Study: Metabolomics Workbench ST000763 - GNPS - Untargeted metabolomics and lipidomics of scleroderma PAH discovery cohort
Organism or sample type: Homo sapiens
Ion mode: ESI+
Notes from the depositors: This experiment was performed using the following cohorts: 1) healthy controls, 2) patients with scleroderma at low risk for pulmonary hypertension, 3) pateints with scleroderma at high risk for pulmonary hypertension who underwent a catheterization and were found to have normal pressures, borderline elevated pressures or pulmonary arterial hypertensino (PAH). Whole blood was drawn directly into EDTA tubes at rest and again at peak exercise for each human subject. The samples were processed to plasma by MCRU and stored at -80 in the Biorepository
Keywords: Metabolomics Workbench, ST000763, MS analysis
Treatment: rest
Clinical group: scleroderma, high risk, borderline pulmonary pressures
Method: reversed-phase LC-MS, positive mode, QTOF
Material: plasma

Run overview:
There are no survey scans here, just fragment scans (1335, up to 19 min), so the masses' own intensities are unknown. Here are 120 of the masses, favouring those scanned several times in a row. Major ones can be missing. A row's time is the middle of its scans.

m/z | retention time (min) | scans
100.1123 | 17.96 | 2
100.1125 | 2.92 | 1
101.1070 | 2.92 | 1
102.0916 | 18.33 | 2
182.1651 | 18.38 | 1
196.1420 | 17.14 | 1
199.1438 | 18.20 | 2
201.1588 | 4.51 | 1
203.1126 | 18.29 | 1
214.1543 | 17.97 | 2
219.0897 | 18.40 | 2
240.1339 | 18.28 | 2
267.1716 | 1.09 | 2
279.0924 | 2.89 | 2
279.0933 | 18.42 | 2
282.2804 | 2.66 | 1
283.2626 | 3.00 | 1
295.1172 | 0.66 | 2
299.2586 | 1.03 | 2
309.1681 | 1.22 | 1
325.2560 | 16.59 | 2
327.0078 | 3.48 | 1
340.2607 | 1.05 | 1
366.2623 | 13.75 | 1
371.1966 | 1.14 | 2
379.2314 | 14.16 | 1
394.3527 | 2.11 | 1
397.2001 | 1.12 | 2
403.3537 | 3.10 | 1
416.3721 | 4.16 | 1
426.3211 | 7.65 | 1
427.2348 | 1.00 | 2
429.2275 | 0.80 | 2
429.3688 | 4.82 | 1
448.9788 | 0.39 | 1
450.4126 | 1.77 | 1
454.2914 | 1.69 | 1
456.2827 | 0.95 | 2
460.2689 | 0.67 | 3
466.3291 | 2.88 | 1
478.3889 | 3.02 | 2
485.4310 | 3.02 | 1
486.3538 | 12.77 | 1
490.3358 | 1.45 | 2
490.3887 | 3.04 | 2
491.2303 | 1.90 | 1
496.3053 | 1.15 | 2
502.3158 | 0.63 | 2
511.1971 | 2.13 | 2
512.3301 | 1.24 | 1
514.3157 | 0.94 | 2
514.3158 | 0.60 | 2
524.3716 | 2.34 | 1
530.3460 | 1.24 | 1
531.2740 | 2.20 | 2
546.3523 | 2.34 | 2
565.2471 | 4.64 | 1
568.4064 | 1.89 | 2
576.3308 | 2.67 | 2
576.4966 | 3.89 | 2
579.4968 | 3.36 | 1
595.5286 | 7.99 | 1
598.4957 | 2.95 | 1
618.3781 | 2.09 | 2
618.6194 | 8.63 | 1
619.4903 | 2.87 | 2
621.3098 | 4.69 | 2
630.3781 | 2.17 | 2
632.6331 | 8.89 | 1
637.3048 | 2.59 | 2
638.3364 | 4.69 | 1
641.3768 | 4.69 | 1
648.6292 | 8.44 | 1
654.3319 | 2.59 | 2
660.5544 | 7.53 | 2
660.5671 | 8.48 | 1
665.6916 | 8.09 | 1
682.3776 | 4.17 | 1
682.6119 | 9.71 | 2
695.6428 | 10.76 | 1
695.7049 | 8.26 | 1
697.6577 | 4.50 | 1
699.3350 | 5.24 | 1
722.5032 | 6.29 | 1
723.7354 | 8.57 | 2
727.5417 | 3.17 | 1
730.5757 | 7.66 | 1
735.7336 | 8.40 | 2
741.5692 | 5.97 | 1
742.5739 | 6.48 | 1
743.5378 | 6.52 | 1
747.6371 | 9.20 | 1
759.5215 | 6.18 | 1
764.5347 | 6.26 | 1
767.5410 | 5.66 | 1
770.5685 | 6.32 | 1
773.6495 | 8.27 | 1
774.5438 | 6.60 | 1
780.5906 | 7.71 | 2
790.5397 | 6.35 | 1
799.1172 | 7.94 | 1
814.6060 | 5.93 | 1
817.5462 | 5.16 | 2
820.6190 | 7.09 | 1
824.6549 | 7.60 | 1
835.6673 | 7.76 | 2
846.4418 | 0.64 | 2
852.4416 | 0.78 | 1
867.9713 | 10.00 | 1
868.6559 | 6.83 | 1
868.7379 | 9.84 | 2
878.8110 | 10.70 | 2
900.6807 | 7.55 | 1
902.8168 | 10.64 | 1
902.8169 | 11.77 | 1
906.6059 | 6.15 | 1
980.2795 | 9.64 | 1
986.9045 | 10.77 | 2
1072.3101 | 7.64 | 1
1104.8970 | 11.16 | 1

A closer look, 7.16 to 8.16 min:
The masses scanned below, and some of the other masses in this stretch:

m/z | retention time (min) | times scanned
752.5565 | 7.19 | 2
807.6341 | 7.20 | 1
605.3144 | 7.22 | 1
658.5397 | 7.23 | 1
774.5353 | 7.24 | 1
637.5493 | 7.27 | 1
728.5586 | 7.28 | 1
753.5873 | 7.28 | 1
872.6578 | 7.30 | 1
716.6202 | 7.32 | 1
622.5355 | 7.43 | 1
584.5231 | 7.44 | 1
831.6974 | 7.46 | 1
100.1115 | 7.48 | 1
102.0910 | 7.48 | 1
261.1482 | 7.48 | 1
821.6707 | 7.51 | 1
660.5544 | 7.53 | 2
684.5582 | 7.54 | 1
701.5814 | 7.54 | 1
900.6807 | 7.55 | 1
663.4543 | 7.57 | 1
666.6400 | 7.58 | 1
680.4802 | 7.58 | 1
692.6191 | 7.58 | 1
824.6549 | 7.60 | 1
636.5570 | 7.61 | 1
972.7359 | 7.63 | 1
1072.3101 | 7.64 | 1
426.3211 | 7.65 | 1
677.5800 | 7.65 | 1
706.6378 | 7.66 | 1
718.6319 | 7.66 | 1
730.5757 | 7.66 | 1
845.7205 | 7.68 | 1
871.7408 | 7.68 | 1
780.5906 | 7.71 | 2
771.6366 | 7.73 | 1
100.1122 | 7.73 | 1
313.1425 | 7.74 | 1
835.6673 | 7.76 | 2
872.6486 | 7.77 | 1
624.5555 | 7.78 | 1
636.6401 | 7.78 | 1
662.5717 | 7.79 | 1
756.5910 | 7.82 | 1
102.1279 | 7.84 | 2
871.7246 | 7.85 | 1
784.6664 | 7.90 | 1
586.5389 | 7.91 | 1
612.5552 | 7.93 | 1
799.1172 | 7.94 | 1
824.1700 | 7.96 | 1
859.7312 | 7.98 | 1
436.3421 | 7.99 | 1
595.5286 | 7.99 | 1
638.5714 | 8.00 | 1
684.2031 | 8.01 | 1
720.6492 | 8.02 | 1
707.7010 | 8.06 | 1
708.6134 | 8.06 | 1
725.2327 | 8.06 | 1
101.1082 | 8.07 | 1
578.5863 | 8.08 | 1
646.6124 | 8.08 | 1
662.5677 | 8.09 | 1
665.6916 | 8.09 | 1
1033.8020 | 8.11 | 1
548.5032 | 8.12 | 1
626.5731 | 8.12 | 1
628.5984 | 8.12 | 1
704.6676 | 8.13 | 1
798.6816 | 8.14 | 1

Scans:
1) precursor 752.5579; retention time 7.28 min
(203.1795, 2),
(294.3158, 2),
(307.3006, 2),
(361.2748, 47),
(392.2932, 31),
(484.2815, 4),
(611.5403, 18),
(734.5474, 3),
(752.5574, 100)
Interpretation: Lipid PE O-38:5 (C43H78NO7P, [M+H]+); chains and positions are not fixed.

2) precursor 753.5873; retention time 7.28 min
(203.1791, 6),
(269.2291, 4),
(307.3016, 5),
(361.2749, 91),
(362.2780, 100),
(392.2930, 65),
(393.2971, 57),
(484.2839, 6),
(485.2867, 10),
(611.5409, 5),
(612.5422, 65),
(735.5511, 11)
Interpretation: Formula candidates: C41H83N2NaO6P+, score 0.15.

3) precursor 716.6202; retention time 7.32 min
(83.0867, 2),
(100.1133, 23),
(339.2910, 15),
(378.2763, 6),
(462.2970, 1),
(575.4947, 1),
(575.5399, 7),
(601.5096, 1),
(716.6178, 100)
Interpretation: Low-mass fragments fit 100.1133 C6H14N+, 83.0867 C6H11+.

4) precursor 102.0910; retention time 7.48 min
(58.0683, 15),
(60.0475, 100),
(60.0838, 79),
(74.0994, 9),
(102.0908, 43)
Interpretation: Tentative composition C5H12NO+.

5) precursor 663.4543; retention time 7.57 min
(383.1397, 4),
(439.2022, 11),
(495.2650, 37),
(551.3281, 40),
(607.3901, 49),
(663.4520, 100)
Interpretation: [M+H]+ of Tris(2,4-di-tert-butylphenyl)phosphate (C42H63O4P); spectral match. C(C)(C)(C)c1ccc(OP(=O)(Oc2ccc(C(C)(C)C)cc2C(C)(C)C)Oc2ccc(C(C)(C)C)cc2C(C)(C)C)c(C(C)(C)C)c1

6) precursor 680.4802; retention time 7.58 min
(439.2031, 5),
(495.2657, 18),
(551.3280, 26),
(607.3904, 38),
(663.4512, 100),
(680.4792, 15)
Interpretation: Comes out with scan 5, and together they fit one molecule, C42H63O4P, as [M+H]+ there and [M+NH4]+ here. [M+NH4]+ of C42H63O4P, probably Tris(2,4-di-tert-butylphenyl)phosphate, CC(C)(C)c1ccc(OP(=O)(Oc2ccc(C(C)(C)C)cc2C(C)(C)C)Oc2ccc(C(C)(C)C)cc2C(C)(C)C)c(C(C)(C)C)c1. Class: Organic phosphoric acids and derivatives.
Chance of each structure for C42H63O4P [M+NH4]+:
0.73 Tris(2,4-di-tert-butylphenyl)phosphate, CC(C)(C)c1ccc(OP(=O)(Oc2ccc(C(C)(C)C)cc2C(C)(C)C)Oc2ccc(C(C)(C)C)cc2C(C)(C)C)c(C(C)(C)C)c1
0.04 tris(3,5-ditert-butylphenyl) phosphate, CC(C)(C)c1cc(OP(=O)(Oc2cc(C(C)(C)C)cc(C(C)(C)C)c2)Oc2cc(C(C)(C)C)cc(C(C)(C)C)c2)cc(C(C)(C)C)c1
0.23 none of these

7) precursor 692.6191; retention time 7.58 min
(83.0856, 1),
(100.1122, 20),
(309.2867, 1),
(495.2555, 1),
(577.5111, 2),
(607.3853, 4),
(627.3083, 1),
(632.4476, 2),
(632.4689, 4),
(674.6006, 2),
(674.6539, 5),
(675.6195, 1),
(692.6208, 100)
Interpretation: Tentative composition C43H82NO5+.
Chance of each structure for C43H81NO5 [M+H]+:
0.08 CCCCCCCC(=CC(=O)OCCCCCCN(CCCO)CCCCCCOC(=O)C=C(CCCC)CCCCCCC)CCCC
0.05 CCCCCCCCC(=CC(=O)OCCCCCCN(CCCO)CCCCCCOC(=O)C=C(CCC)CCCCCCCC)CCC
0.04 CCCCCC=CCCCCCCCC(=O)OCCCCCCCCCCCCCC(=O)NC(CO)C(O)C=CCCCCCCCCC
0.83 none of these

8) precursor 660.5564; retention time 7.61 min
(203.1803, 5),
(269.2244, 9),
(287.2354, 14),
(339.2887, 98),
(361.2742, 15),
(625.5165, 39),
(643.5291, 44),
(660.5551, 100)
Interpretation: Fragments are those of a diacylglycerol. Mass fits DG 18:1_20:4, C41H70O5, as [M+NH4]+. Double-bond positions are not determined.

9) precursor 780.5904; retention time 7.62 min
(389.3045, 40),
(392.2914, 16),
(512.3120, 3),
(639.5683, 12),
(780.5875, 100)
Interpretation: Tentatively the lipid PE O-40:5 (C45H82NO7P, [M+H]+).

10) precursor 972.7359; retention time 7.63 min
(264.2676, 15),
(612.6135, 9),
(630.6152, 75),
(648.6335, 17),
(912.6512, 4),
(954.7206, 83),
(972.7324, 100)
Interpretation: Neutral losses: C12H20O10 to 648.6335. Tentatively the lipid Hex2Cer 42:2;O2 (C54H101NO13, [M+H]+).

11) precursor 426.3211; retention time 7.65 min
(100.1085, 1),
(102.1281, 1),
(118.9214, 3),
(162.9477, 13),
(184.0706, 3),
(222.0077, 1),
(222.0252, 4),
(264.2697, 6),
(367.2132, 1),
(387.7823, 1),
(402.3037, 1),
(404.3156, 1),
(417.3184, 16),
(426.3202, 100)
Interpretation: Neutral losses: C6H10O5 to 264.2697. Low-mass fragments fit 102.1281 C6H16N+.

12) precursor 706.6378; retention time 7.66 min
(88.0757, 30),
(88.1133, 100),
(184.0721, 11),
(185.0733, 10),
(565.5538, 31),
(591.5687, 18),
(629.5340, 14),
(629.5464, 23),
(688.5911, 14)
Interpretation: Low-mass fragments fit 88.1133 C5H14N+, 88.0757 C4H10NO+. Formula candidates: C44H84NO5+, score 0.12.

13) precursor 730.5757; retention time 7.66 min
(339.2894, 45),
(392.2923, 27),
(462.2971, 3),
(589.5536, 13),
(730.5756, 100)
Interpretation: Tentatively the lipid PE O-36:2 (C41H80NO7P, [M+H]+).

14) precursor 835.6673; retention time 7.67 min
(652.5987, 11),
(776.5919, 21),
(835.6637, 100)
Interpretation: Lipid SM 42:2;O2 (C47H93N2O6P, [M+Na]+); chains and positions are not fixed.

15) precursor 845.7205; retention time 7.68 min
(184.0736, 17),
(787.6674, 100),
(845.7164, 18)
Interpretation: Tentative composition C48H97N2O9+. This ion alone may not settle the call.

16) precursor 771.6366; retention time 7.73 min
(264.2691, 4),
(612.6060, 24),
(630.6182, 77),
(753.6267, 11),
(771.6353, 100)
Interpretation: Likely formula C44H87N2O6P ([M+H]+, ion C44H88N2O6P+). Class: Organic phosphoric acids and derivatives.

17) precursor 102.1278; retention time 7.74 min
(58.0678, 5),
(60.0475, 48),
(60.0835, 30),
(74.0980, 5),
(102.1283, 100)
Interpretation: Tentative composition C6H16N+.

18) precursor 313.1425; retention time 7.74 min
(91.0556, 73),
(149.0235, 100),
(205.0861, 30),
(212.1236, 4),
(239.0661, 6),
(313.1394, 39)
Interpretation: [M+H]+ of C19H20O4; probably Benzyl butyl phthalate, CCCCOC(=O)c1ccccc1C(=O)OCc1ccccc1 or a near isomer. This scan alone may not settle the call.

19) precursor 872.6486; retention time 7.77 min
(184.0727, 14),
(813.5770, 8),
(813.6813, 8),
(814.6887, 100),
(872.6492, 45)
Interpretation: The ion is C50H92NNaO7P+. Much of the strong signal is not assigned to this ion.

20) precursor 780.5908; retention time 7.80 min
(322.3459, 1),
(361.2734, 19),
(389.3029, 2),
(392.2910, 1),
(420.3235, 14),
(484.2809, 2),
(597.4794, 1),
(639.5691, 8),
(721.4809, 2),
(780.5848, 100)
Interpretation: Tentative: PE O-40:5 (C45H82NO7P, [M+H]+). Sum composition; the individual chains are not resolved.

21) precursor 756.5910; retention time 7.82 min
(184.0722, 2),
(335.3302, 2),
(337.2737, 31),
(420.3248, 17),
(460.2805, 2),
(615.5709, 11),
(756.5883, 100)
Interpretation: The ion is C43H83NO7P+.

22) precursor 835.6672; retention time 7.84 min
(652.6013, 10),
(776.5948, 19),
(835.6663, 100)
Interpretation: Lipid SM 42:2;O2 (C47H93N2O6P, [M+Na]+); chains and positions are not fixed.

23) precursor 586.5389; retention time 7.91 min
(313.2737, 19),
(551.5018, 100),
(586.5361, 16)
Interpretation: Likely formula C35H68O5 ([M+NH4]+, ion C35H72NO5+).

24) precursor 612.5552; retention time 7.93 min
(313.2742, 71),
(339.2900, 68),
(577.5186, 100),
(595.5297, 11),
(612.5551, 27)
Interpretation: Fragments are those of a diacylglycerol. Mass fits DG 16:0_18:1, C37H70O5, as [M+NH4]+.

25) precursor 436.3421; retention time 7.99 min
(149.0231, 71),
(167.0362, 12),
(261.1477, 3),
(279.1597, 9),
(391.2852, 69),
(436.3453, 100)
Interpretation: Likely formula C26H42O4 ([M+NH4]+, ion C26H46NO4+). Class: Benzene and substituted derivatives.

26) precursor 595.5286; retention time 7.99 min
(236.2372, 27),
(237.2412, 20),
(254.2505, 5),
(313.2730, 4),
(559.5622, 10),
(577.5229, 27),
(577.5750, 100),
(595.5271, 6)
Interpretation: Elutes with scan 24, and the two masses fit one molecule, C37H70O5, as [M+NH4]+ there and [M+H]+ here. The ion is then C37H71O5+.

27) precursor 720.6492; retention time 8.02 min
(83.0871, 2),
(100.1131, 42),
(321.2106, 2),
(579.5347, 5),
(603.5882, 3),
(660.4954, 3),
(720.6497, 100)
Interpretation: Tentative composition C45H86NO5+.
Chance of each structure for C45H85NO5 [M+H]+:
0.25 CCCCCCCCC=CCCCCCCCC(=O)OCC(COCCN(CC)CC)OC(=O)CCCCCCCC=CCCCCCCCC
0.75 none of these

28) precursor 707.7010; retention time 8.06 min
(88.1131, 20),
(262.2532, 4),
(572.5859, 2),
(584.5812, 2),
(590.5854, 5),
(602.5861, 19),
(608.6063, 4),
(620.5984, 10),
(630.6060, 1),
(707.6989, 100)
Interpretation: Low-mass fragments fit 88.1131 C5H14N+. Formula candidates: C45H91N2O3+, score 0.14.

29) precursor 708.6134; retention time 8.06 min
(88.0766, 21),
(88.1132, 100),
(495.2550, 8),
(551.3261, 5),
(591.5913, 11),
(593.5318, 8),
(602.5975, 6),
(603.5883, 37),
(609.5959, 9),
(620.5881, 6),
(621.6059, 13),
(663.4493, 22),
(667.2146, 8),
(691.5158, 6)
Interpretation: Low-mass fragments fit 88.1132 C5H14N+, 88.0766 C4H10NO+.

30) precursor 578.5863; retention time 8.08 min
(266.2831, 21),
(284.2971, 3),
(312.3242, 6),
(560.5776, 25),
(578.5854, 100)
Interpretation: The ion is C38H76NO2+.

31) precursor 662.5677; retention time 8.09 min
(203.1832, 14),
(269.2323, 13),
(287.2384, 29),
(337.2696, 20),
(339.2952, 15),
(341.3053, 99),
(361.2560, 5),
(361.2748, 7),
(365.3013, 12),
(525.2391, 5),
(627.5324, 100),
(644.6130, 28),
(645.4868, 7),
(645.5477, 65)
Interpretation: Fragments are those of a diacylglycerol. Mass fits DG 18:0_20:4, C41H72O5, as [M+NH4]+.

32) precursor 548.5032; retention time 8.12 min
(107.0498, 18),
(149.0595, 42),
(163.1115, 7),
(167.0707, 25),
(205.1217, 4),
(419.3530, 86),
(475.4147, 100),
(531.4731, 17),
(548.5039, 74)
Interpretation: [M+NH4]+ of C35H62O3; probably Irganox 1076, CCCCCCCCCCCCCCCCCCOC(=O)CCc1cc(C(C)(C)C)c(O)c(C(C)(C)C)c1 or a near isomer.
Chance of each structure for C35H62O3 [M+NH4]+:
0.39 Irganox 1076, CCCCCCCCCCCCCCCCCCOC(=O)CCc1cc(C(C)(C)C)c(O)c(C(C)(C)C)c1
0.03 octadecyl 3-(2,3-ditert-butyl-4-hydroxyphenyl)propanoate, CCCCCCCCCCCCCCCCCCOC(=O)CCc1ccc(O)c(C(C)(C)C)c1C(C)(C)C
0.58 none of these

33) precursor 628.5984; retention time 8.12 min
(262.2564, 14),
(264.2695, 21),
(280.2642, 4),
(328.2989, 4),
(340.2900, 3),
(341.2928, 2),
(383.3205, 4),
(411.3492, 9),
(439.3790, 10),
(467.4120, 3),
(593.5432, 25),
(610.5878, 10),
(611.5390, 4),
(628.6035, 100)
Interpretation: Neutral losses: H2O to 610.5878. Tentative composition C42H78NO2+. This scan alone may not settle the call.

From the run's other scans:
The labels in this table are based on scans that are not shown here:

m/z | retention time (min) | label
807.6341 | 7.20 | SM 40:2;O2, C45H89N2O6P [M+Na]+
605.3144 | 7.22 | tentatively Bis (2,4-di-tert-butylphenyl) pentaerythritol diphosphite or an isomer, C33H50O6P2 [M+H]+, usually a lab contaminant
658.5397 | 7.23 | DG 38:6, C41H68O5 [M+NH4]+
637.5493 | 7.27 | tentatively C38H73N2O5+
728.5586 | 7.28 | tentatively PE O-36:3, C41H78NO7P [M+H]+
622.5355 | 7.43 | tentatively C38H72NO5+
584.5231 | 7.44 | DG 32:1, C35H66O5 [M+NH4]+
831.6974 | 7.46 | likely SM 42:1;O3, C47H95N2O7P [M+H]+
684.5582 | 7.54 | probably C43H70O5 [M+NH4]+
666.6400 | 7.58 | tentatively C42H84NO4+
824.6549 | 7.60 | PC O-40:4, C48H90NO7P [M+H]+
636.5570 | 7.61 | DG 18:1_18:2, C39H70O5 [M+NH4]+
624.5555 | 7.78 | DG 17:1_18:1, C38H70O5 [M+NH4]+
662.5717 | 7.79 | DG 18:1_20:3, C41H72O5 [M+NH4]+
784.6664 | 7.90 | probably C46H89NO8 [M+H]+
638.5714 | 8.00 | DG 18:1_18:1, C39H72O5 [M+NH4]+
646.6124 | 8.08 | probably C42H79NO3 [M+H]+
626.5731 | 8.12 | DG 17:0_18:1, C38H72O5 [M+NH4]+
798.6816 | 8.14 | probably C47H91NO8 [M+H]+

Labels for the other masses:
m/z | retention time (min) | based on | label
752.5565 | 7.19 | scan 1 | PE O-38:5, C43H78NO7P [M+H]+
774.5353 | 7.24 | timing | probably [M+Na]+ of the molecule that gives 752.5565 (PE O-38:5)
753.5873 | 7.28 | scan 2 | unknown
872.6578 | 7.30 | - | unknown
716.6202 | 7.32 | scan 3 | unknown
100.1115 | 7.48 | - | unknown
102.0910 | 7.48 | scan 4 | tentatively C5H12NO+
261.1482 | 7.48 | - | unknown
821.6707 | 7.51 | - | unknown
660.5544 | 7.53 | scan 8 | DG 18:1_20:4, C41H70O5 [M+NH4]+
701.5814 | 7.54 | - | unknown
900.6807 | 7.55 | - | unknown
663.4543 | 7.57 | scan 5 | putatively Tris(2,4-di-tert-butylphenyl)phosphate, C42H63O4P [M+H]+, usually a lab contaminant
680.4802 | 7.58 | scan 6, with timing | probably [M+NH4]+ of the molecule that gives 663.4543 (putatively Tris(2,4-di-tert-butylphenyl)phosphate), usually a lab contaminant
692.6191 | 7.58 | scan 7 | tentatively C43H82NO5+
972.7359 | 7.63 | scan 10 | tentatively Hex2Cer 42:2;O2, C54H101NO13 [M+H]+
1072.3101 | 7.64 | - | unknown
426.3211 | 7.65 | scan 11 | unknown
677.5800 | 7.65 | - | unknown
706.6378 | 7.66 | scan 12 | unknown
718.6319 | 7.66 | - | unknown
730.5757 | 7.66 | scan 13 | tentatively PE O-36:2, C41H80NO7P [M+H]+
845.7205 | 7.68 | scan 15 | tentatively C48H97N2O9+
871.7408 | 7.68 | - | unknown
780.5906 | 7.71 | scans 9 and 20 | tentatively PE O-40:5, C45H82NO7P [M+H]+
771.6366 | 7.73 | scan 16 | probably C44H87N2O6P [M+H]+
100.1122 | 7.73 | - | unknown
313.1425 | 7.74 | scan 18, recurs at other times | likely Benzyl butyl phthalate or an isomer, C19H20O4 [M+H]+, usually a lab contaminant (perhaps background, or a peak's tail)
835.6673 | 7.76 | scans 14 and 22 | SM 42:2;O2, C47H93N2O6P [M+Na]+
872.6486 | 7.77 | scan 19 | probably C50H92NNaO7P+ (the spectrum may be mixed)
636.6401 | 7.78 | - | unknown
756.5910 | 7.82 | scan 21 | C43H83NO7P+
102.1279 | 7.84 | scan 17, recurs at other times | tentatively C6H16N+ (perhaps background, or a peak's tail)
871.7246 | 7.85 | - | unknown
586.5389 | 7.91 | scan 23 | probably C35H68O5 [M+NH4]+
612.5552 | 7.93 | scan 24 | DG 16:0_18:1, C37H70O5 [M+NH4]+
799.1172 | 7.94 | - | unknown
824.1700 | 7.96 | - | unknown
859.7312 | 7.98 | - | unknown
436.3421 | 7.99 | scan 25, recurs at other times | probably C26H42O4 [M+NH4]+ (perhaps background, or a peak's tail)
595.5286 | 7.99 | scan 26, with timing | probably [M+H]+ of the molecule that gives 612.5552 (DG 16:0_18:1)
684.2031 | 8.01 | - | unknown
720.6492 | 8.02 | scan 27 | tentatively C45H86NO5+
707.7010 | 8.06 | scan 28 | unknown
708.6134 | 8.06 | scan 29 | unknown
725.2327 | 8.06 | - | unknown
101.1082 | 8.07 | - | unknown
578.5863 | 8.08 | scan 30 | C38H76NO2+
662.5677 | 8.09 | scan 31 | DG 18:0_20:4, C41H72O5 [M+NH4]+
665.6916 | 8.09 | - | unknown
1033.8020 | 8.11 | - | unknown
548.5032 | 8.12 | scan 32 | likely Irganox 1076 or an isomer, C35H62O3 [M+NH4]+, usually a lab contaminant
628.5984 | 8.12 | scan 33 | tentatively C42H78NO2+
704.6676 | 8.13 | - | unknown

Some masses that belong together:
- At 7.19 min, 2 masses probably come from one molecule, PE O-38:5 (C43H78NO7P): 752.5565 [M+H]+ and 774.5353 [M+Na]+.
- At 7.57 min, 2 masses probably come from one molecule, putatively Tris(2,4-di-tert-butylphenyl)phosphate (C42H63O4P), usually a lab contaminant: 663.4543 [M+H]+ and 680.4802 [M+NH4]+.
- At 7.93 min, 2 masses probably come from one molecule, DG 16:0_18:1 (C37H70O5): 612.5552 [M+NH4]+ and 595.5286 [M+H]+.